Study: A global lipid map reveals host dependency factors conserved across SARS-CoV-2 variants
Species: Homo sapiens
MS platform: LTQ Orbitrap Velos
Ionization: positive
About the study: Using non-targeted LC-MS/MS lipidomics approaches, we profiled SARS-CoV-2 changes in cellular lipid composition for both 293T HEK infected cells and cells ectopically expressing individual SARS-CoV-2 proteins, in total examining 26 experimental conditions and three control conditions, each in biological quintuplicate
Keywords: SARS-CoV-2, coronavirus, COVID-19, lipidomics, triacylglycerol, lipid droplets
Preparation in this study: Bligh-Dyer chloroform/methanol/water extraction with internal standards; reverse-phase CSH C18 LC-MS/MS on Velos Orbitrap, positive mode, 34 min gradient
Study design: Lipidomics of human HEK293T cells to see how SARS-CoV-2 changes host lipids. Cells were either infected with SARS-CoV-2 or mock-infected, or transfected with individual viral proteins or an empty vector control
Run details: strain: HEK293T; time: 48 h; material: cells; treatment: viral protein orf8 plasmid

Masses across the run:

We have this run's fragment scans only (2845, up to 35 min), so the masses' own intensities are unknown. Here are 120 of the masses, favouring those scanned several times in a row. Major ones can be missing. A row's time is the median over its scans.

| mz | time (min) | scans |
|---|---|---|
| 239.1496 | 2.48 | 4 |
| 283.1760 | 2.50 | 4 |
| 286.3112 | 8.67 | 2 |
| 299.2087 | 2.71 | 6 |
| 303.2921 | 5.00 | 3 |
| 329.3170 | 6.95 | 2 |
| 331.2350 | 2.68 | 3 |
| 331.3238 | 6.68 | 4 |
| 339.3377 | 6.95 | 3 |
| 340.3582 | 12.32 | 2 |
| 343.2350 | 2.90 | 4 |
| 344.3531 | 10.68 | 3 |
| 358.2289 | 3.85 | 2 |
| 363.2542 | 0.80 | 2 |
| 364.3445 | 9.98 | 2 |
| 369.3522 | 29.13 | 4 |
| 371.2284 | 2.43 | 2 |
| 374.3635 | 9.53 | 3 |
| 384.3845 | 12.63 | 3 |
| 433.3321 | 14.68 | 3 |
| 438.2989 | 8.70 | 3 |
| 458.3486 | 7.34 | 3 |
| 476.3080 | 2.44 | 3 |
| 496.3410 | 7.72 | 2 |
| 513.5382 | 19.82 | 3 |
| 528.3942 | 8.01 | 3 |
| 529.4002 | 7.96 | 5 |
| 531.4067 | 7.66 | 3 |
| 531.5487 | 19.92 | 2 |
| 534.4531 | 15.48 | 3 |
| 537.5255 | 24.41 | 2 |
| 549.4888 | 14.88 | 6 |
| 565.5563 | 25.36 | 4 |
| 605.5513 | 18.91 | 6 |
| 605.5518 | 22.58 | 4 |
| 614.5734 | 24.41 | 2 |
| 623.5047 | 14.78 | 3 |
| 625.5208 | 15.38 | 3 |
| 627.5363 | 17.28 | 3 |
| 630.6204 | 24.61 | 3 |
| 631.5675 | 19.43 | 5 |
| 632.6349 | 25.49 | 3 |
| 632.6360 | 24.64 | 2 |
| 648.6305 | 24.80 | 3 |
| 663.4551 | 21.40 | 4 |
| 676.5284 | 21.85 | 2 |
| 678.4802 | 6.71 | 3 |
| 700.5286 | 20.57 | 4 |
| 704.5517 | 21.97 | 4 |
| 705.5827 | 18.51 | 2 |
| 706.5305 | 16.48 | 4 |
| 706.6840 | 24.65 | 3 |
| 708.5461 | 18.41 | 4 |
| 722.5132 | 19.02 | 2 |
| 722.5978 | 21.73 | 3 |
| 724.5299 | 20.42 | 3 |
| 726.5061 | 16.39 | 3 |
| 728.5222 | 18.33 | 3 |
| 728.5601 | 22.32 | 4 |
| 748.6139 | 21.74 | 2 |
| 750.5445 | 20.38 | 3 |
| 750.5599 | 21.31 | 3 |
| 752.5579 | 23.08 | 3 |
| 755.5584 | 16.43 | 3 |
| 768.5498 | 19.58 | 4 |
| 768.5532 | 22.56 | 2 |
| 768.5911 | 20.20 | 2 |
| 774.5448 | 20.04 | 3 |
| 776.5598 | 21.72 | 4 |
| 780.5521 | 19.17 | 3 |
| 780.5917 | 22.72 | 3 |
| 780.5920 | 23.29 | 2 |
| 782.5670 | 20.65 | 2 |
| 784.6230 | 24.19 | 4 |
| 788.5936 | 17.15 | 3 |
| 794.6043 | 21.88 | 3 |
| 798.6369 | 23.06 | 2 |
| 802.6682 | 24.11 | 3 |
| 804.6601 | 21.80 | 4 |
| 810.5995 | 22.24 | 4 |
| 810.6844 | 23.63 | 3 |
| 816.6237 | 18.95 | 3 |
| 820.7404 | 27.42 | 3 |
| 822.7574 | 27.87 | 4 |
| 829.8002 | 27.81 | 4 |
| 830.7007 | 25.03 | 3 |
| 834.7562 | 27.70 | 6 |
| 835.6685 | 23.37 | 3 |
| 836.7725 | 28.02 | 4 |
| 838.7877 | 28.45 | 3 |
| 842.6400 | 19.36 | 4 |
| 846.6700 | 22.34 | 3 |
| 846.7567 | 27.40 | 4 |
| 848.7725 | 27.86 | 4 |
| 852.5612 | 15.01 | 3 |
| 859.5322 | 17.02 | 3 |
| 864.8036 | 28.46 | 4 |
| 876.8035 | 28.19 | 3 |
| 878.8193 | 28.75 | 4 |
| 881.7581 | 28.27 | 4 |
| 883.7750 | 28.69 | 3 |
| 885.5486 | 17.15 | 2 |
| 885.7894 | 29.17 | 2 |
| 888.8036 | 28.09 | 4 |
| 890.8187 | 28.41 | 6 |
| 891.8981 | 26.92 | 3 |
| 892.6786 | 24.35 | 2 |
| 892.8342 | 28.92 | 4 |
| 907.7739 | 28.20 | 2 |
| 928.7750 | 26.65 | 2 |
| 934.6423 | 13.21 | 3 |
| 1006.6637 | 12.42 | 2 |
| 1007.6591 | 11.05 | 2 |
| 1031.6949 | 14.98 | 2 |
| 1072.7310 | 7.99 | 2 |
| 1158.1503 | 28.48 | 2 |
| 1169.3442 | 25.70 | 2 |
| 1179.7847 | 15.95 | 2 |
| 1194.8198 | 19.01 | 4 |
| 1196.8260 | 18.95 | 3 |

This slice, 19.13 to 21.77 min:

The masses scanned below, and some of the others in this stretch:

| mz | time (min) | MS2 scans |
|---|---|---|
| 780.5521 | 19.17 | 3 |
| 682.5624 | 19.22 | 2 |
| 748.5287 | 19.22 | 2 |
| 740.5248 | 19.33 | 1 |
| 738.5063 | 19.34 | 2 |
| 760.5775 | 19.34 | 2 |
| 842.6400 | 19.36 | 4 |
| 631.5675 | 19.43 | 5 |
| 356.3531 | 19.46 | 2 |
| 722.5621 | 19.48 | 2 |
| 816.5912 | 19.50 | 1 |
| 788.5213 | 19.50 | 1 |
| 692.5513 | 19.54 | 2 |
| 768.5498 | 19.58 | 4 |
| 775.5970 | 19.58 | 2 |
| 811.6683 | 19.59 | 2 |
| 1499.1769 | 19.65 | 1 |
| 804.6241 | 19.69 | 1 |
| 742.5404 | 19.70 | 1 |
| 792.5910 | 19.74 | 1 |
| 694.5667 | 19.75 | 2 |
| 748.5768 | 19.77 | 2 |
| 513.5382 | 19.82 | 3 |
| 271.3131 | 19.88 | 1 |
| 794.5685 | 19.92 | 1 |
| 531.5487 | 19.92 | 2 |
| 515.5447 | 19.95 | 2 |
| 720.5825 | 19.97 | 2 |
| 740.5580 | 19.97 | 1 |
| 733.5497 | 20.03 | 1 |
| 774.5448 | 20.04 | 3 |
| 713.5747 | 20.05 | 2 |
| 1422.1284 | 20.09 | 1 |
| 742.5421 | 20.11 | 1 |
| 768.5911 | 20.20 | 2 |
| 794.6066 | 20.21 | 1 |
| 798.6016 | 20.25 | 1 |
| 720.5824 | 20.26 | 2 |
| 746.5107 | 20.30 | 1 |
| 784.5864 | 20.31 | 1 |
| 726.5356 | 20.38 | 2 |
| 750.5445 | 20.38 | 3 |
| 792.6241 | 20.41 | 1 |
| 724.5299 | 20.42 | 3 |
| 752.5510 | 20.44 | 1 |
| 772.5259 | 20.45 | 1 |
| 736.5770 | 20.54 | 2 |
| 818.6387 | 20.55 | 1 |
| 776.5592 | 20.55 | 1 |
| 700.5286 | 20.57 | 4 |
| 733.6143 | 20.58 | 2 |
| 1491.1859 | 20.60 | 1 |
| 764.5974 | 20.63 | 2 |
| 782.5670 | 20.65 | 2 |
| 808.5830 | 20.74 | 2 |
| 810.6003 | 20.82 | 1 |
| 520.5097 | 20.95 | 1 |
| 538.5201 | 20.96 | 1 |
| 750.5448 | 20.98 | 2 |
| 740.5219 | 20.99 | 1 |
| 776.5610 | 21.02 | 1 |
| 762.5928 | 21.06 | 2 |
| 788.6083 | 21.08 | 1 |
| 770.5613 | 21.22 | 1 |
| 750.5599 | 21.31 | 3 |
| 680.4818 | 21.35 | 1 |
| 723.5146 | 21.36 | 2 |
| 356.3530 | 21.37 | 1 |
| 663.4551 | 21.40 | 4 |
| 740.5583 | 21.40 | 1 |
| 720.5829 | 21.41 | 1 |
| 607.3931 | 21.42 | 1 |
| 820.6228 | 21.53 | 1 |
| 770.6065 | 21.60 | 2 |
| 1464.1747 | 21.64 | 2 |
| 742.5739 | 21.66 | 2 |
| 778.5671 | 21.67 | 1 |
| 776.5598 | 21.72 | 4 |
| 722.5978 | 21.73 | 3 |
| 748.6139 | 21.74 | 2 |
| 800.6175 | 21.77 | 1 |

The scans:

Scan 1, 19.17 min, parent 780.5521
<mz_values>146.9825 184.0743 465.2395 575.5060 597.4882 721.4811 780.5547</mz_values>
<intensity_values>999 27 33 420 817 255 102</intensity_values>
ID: Ion C42H80NNaO8P+, likely [M+Na]+ of C42H80NO8P; structure open. Confidence 0.83. Likely class: Glycerophospholipids.
Assigned peaks:
146.9825: C2H5NaO4P+
575.5060: C37H67O4+
721.4811: C39H71NaO8P+
780.5547: precursor

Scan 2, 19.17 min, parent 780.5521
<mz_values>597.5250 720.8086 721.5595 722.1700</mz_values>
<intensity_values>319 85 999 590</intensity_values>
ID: Ion formula probably C42H80NNaO8P+. This scan alone may not settle the call.

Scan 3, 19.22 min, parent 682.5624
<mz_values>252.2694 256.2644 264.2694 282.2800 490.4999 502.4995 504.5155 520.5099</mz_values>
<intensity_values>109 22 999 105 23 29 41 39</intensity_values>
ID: Probably HexCer 34:1;O2, C40H77NO8, as [M+H-H2O]+. Confidence 0.81.
Assigned peaks:
252.2694: C17H34N+
264.2694: C18H34N+
282.2800: C18H36NO+
504.5155: C34H66NO+

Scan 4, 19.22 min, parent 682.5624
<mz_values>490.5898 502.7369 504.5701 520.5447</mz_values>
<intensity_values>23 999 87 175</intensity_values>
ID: Reads as inorganic or metal-containing ion. Confidence 0.80.

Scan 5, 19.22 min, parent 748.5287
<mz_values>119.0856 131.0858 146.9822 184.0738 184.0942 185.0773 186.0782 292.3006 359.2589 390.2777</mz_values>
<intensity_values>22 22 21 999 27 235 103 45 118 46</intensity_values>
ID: Ion formula C43H75NO7P+; adduct and structure open. Confidence 0.96. Likely class: Glycerophospholipids.
Assigned peaks:
184.0738: C5H15NO4P+
292.3006: C20H38N+
359.2589: C23H35O3+
390.2777: C20H41NO4P+

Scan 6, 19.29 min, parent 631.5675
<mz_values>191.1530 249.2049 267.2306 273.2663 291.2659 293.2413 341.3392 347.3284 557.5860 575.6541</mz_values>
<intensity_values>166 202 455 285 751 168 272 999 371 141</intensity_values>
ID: Ion formula probably C41H75O4+.

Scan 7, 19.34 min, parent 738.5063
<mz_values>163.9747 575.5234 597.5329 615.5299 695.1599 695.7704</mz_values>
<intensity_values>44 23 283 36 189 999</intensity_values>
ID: Ion formula C39H74NNaO8P+; adduct and structure open. This scan alone may not settle the call. Much of the strong signal is not assigned to this ion.

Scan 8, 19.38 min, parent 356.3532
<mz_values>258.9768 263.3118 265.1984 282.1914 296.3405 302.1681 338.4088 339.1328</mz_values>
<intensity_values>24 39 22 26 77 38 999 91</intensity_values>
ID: Ion formula C22H46NO2+; adduct and structure open. Much of the strong signal is not assigned to this ion.

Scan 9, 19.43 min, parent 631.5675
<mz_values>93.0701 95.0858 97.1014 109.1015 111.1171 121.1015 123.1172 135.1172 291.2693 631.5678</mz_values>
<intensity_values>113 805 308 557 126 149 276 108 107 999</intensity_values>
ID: Ion C41H75O4+, likely [M+H-H2O]+ of C41H76O5; structure open. Confidence 0.88. Likely class: Glycerolipids.
Assigned peaks:
93.0701: C7H9+
95.0858: C7H11+
97.1014: C7H13+
109.1015: C8H13+
111.1171: C8H15+
121.1015: C9H13+
123.1172: C9H15+
135.1172: C10H15+
291.2693: C20H35O+
631.5678: precursor

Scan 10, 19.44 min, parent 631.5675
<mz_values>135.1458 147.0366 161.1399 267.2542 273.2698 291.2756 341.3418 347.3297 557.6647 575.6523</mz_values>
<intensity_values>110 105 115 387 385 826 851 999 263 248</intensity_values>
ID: Ion formula probably C41H75O4+. Much of the strong signal is not assigned to this ion.

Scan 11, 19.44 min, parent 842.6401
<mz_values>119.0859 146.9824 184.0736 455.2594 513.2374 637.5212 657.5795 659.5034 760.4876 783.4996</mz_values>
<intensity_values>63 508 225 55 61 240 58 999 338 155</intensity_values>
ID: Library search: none. No formula scored well. By mass alone: 119.0859 C9H11+.

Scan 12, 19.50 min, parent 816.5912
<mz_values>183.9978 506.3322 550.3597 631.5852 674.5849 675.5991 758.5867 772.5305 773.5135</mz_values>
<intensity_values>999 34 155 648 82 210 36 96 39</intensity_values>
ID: Ion formula probably C48H83NO7P+. This scan alone may not settle the call. Much of the strong signal is not assigned to this ion.

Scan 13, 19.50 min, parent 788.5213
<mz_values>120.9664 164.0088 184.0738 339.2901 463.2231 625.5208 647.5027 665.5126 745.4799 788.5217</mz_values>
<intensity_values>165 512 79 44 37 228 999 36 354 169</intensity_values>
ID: Ion formula probably C43H76NNaO8P+. Confidence 0.84. Likely class: Glycerophospholipids.
Assigned peaks:
164.0088: C2H8NNaO4P+
339.2901: C21H39O3+
625.5208: C41H69O4+
745.4799: C41H71NaO8P+
788.5217: precursor

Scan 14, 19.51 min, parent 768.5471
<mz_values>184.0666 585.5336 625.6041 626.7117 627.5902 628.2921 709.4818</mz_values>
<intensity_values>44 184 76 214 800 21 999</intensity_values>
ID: Probably PE 38:5, C43H76NO8P, as [M+H]+. What was isolated is the M+2 isotope of that ion. Confidence 0.82.

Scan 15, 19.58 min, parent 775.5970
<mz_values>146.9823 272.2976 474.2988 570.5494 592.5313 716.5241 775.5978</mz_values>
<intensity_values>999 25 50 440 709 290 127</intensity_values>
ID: Ion formula probably C42H84N2O8P+. This scan alone may not settle the call. Confidence 0.74.
Assigned peaks:
474.2988: C24H45NO6P+
570.5494: C38H70N2O+•
592.5313: C37H70NO4+
716.5241: C39H75NO8P+
775.5978: precursor

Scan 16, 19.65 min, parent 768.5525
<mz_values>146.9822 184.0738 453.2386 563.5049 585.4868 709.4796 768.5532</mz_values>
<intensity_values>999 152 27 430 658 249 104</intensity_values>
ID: Ion C41H80NNaO8P+, likely [M+Na]+ of C41H80NO8P; structure open. Confidence 0.74. Likely class: Glycerophospholipids.
Assigned peaks:
146.9822: C2H5NaO4P+
563.5049: C36H67O4+
585.4868: C36H66NaO4+
709.4796: C38H71NaO8P+
768.5532: precursor

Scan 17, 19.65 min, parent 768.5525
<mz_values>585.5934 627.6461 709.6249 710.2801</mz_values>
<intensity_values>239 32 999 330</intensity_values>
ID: Ion formula probably C41H80NNaO8P+. This scan alone may not settle the call. Much of the strong signal is not assigned to this ion.

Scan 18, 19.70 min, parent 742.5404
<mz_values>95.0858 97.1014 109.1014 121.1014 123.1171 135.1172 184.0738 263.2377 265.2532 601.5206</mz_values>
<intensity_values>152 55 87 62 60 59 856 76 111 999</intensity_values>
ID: Ion formula C41H77NO8P+; adduct and structure open. Confidence 1.00. Likely class: Glycerophospholipids.
Assigned peaks:
95.0858: C7H11+
97.1014: C7H13+
109.1014: C8H13+
121.1014: C9H13+
123.1171: C9H15+
135.1172: C10H15+
184.0738: C5H15NO4P+
263.2377: C18H31O+
265.2532: C18H33O+
601.5206: C39H69O4+

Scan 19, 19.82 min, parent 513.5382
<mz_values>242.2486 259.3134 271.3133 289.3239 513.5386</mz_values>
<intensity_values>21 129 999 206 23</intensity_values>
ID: Reads as inorganic or metal-containing ion. This scan alone may not settle the call. Confidence 0.78.

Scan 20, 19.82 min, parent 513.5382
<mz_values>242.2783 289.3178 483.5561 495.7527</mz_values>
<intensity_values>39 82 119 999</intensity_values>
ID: Reads as inorganic or metal-containing ion. This scan alone may not settle the call. Confidence 0.78.

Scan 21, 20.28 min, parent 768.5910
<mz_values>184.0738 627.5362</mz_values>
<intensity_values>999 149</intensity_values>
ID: [M+H]+ of PC O-36:4, C44H82NO7P (rule-based lipid annotation). Sum composition; the individual chains are not resolved.
Assigned peaks:
184.0738: C5H15NO4P+
627.5362: C41H71O4+

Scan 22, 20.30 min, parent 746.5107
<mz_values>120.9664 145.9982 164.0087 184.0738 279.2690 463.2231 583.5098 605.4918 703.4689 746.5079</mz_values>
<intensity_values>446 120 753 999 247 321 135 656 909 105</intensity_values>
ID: Ion formula probably C41H74NNaO7P+. Confidence 0.71. Likely class: Glycerophospholipids. This scan alone may not settle the call.
Assigned peaks:
145.9982: C2H6NNaO3P+
164.0087: C2H8NNaO4P+
279.2690: C19H35O+
463.2231: C23H37NaO6P+
583.5098: C39H67O3+
605.4918: C39H66NaO3+
703.4689: C39H69NaO7P+
746.5079: precursor

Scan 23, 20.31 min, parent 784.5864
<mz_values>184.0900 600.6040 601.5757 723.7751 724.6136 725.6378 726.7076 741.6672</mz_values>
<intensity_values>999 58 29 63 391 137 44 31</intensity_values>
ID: Ion C44H83NO8P+, likely [M+H]+ of C44H82NO8P; structure open. Confidence 0.79. Likely class: Glycerophospholipids. This scan alone may not settle the call.

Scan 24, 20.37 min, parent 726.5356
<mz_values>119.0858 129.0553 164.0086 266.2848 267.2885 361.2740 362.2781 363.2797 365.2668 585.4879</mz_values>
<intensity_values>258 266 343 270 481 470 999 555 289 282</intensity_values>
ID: Ion formula probably C41H75NO7P+. What was isolated is the M+2 isotope of that ion.

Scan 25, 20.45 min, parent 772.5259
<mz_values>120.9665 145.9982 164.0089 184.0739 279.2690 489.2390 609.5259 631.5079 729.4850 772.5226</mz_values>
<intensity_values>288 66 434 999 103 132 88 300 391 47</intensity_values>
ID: Ion formula probably C43H76NNaO7P+. Confidence 0.76. Likely class: Glycerophospholipids.
Assigned peaks:
145.9982: C2H6NNaO3P+
164.0089: C2H8NNaO4P+
279.2690: C19H35O+
489.2390: C25H39NaO6P+
609.5259: C41H69O3+
729.4850: C41H71NaO7P+
772.5226: precursor

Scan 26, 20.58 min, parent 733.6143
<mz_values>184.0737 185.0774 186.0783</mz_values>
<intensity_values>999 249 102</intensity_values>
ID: Ion formula probably C41H84N2O6P+. Confidence 0.85. Likely class: Sphingolipids. What was isolated is the M+2 isotope of that ion.

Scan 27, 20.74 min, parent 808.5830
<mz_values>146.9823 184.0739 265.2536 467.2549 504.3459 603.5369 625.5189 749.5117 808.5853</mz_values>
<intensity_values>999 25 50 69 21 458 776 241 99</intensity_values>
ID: Ion formula C44H84NNaO8P+; adduct and structure open. Confidence 0.95. Likely class: Glycerophospholipids.
Assigned peaks:
146.9823: C2H5NaO4P+
265.2536: C18H33O+
467.2549: C23H41NaO6P+
603.5369: C39H71O4+
749.5117: C41H75NaO8P+
808.5853: precursor

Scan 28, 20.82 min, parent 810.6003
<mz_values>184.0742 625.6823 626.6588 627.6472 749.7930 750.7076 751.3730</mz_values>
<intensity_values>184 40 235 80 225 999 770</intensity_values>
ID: Ion formula probably C46H85NO8P+. This scan alone may not settle the call. Much of the strong signal is not assigned to this ion.

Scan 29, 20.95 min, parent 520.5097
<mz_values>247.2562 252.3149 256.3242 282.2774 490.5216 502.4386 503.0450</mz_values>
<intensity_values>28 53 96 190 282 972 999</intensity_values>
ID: Ion formula probably C34H66NO2+. This scan alone may not settle the call. Much of the strong signal is not assigned to this ion.

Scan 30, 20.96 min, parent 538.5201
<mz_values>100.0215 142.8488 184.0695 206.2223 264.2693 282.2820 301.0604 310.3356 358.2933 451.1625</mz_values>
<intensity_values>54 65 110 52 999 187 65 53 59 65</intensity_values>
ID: A weak lead: Cer 34:1;O2, C34H67NO3, [M+H]+. Confidence 0.61.
Assigned peaks:
264.2693: C18H34N+

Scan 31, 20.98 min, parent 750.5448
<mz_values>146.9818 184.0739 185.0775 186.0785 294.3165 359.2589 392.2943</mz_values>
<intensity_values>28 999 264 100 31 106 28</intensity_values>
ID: Ion formula probably C43H77NO7P+. Confidence 0.82. Likely class: Glycerophospholipids.
Assigned peaks:
184.0739: C5H15NO4P+
359.2589: C23H35O3+

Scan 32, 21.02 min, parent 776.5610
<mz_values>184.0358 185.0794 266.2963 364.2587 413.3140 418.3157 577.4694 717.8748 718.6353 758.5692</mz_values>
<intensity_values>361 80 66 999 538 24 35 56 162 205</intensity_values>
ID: Ion formula probably C45H79NO7P+.

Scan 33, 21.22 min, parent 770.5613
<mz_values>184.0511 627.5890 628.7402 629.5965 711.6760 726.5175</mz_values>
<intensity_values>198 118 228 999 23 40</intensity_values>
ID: Ion formula probably C43H79NO8P+. What was isolated is the M+2 isotope of that ion.

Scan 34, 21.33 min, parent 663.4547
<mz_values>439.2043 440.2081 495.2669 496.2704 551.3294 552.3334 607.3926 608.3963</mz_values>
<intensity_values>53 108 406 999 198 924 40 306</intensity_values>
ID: Likely Tris(2,4-di-tert-butylphenyl)phosphate, CC(C)(C)c1ccc(OP(=O)(Oc2ccc(C(C)(C)C)cc2C(C)(C)C)Oc2ccc(C(C)(C)C)cc2C(C)(C)C)c(C(C)(C)C)c1 (C42H63O4P, [M+H]+).

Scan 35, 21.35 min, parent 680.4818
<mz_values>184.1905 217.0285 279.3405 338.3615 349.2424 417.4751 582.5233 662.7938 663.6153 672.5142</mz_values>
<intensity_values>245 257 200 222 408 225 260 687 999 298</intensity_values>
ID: Ion formula C42H67NO4P+; adduct and structure open. Another ion of the same compound would help confirm this. Much of the strong signal is not assigned to this ion.

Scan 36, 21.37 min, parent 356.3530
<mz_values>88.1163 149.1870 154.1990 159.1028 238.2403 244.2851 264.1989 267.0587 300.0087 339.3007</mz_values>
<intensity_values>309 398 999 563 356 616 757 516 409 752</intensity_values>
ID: Ion formula C22H46NO2+; adduct and structure open.

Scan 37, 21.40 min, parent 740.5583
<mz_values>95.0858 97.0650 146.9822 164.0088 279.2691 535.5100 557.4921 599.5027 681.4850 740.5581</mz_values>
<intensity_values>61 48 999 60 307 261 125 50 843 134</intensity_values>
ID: Ion C40H80NNaO7P+, likely [M+Na]+ of C40H80NO7P; structure open. Confidence 0.88. Likely class: Glycerophospholipids.
Assigned peaks:
95.0858: C7H11+
97.0650: C6H9O+
146.9822: C2H5NaO4P+
164.0088: C2H8NNaO4P+
279.2691: C19H35O+
535.5100: C35H67O3+
557.4921: C35H66NaO3+
681.4850: C37H71NaO7P+
740.5581: precursor

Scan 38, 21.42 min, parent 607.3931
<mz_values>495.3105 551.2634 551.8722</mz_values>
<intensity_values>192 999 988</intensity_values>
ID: Ion formula probably C38H56O4P+. This scan alone may not settle the call. Much of the strong signal is not assigned to this ion.

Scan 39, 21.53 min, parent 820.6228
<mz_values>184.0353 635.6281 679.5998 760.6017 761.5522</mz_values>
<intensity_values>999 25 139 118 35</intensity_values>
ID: Ion formula probably C48H87NO7P+.

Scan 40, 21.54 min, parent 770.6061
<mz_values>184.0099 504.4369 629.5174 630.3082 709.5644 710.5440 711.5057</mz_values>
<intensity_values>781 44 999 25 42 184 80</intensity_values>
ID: A weak lead: PC O-36:3, C44H85NO7P, [M]+. This scan alone may not settle the call. Confidence 0.67.

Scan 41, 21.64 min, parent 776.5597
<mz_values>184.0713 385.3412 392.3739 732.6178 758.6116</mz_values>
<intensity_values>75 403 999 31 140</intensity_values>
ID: Ion formula C45H79NO7P+; adduct and structure open. This scan alone may not settle the call. Much of the strong signal is not assigned to this ion.

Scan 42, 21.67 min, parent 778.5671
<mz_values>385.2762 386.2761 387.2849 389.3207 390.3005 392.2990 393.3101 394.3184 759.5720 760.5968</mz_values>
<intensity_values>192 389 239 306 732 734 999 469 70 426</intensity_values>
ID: Ion formula probably C45H79NO7P+. What was isolated is the M+2 isotope of that ion.

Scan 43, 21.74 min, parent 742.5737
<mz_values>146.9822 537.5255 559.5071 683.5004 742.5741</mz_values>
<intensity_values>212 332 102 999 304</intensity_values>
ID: Ion C40H82NNaO7P+, likely [M+Na]+ of C40H82NO7P; structure open. Confidence 0.95. Likely class: Glycerophospholipids.
Assigned peaks:
146.9822: C2H5NaO4P+
537.5255: C35H69O3+
559.5071: C35H68NaO3+
683.5004: C37H73NaO7P+
742.5741: precursor

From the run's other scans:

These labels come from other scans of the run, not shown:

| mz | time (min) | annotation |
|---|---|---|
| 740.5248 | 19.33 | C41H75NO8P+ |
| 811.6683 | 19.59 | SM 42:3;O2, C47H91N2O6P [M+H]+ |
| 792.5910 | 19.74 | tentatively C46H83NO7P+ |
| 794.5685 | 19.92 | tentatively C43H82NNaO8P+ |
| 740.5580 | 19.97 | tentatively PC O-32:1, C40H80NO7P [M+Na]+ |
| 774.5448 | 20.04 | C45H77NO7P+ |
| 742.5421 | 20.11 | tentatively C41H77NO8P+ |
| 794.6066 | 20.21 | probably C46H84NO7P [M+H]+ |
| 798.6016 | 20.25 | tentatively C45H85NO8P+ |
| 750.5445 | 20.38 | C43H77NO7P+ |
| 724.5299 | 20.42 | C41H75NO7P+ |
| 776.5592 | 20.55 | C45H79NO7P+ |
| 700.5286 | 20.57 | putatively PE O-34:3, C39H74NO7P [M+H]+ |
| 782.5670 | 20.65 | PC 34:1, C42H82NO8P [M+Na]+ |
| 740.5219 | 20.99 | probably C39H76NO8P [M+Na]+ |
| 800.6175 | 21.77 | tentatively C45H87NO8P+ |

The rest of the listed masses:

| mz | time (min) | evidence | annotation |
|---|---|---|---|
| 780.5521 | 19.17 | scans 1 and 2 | probably C42H80NO8P [M+Na]+ |
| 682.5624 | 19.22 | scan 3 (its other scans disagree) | likely HexCer 34:1;O2, C40H77NO8 [M+H-H2O]+ |
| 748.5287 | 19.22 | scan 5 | C43H75NO7P+ |
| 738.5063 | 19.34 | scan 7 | probably C39H74NNaO8P+ (the spectrum may be mixed) |
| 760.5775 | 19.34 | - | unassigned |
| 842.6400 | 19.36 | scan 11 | unassigned |
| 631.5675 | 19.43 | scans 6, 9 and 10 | probably C41H76O5 [M+H-H2O]+ |
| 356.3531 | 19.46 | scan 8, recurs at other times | probably C22H46NO2+ (the spectrum may be mixed) (perhaps background, or a peak's tail) |
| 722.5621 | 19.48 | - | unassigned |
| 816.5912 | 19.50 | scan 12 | tentatively C48H83NO7P+ (the spectrum may be mixed) |
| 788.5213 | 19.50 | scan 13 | tentatively C43H76NNaO8P+ |
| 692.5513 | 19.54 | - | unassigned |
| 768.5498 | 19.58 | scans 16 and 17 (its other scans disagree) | probably C41H80NO8P [M+Na]+ |
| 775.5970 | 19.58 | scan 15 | tentatively C42H84N2O8P+ |
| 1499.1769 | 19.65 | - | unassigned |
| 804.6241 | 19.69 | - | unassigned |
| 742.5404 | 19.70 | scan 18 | C41H77NO8P+ |
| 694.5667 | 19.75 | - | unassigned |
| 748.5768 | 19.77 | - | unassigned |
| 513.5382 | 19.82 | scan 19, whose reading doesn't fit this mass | unassigned |
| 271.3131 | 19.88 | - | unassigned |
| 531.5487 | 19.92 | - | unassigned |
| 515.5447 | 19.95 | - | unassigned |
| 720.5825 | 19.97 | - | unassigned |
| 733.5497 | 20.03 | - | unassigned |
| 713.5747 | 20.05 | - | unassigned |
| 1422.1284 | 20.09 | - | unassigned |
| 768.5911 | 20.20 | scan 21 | PC O-36:4, C44H82NO7P [M+H]+ |
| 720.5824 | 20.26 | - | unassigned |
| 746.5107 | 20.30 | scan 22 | tentatively C41H74NNaO7P+ |
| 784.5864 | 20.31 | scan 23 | probably C44H82NO8P [M+H]+ |
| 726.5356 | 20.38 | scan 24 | perhaps an isotope peak of C41H75NO7P+ |
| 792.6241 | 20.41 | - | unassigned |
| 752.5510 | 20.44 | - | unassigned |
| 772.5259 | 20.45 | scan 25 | tentatively C43H76NNaO7P+ |
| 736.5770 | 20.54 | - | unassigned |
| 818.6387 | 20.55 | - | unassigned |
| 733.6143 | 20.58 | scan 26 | perhaps an isotope peak of C41H84N2O6P+ |
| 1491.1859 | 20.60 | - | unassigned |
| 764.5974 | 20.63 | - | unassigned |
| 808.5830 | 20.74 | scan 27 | C44H84NNaO8P+ |
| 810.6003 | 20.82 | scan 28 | tentatively C46H85NO8P+ (the spectrum may be mixed) |
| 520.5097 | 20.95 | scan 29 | tentatively C34H66NO2+ (the spectrum may be mixed) |
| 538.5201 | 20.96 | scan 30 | tentatively Cer 34:1;O2, C34H67NO3 [M+H]+ |
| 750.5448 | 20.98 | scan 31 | tentatively C43H77NO7P+ |
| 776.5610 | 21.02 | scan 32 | tentatively C45H79NO7P+ |
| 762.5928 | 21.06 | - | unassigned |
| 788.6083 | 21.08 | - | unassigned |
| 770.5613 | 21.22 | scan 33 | perhaps an isotope peak of C43H79NO8P+ |
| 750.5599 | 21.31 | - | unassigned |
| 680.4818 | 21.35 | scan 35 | probably C42H67NO4P+ (the spectrum may be mixed) |
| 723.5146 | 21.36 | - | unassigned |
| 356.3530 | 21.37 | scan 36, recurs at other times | probably C22H46NO2+ (perhaps background, or a peak's tail) |
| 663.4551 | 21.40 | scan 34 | likely Tris(2,4-di-tert-butylphenyl)phosphate, C42H63O4P [M+H]+, usually a lab contaminant |
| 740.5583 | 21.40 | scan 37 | probably C40H80NO7P [M+Na]+ |
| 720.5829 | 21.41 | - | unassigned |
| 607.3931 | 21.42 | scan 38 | tentatively C38H56O4P+ (the spectrum may be mixed) |
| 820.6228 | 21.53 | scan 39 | tentatively C48H87NO7P+ |
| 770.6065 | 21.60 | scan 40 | tentatively PC O-36:3, C44H85NO7P [M]+ |
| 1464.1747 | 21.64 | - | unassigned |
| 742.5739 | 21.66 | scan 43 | probably C40H82NO7P [M+Na]+ |
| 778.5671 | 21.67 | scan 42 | perhaps an isotope peak of C45H79NO7P+ |
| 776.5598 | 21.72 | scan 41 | probably C45H79NO7P+ (the spectrum may be mixed) |
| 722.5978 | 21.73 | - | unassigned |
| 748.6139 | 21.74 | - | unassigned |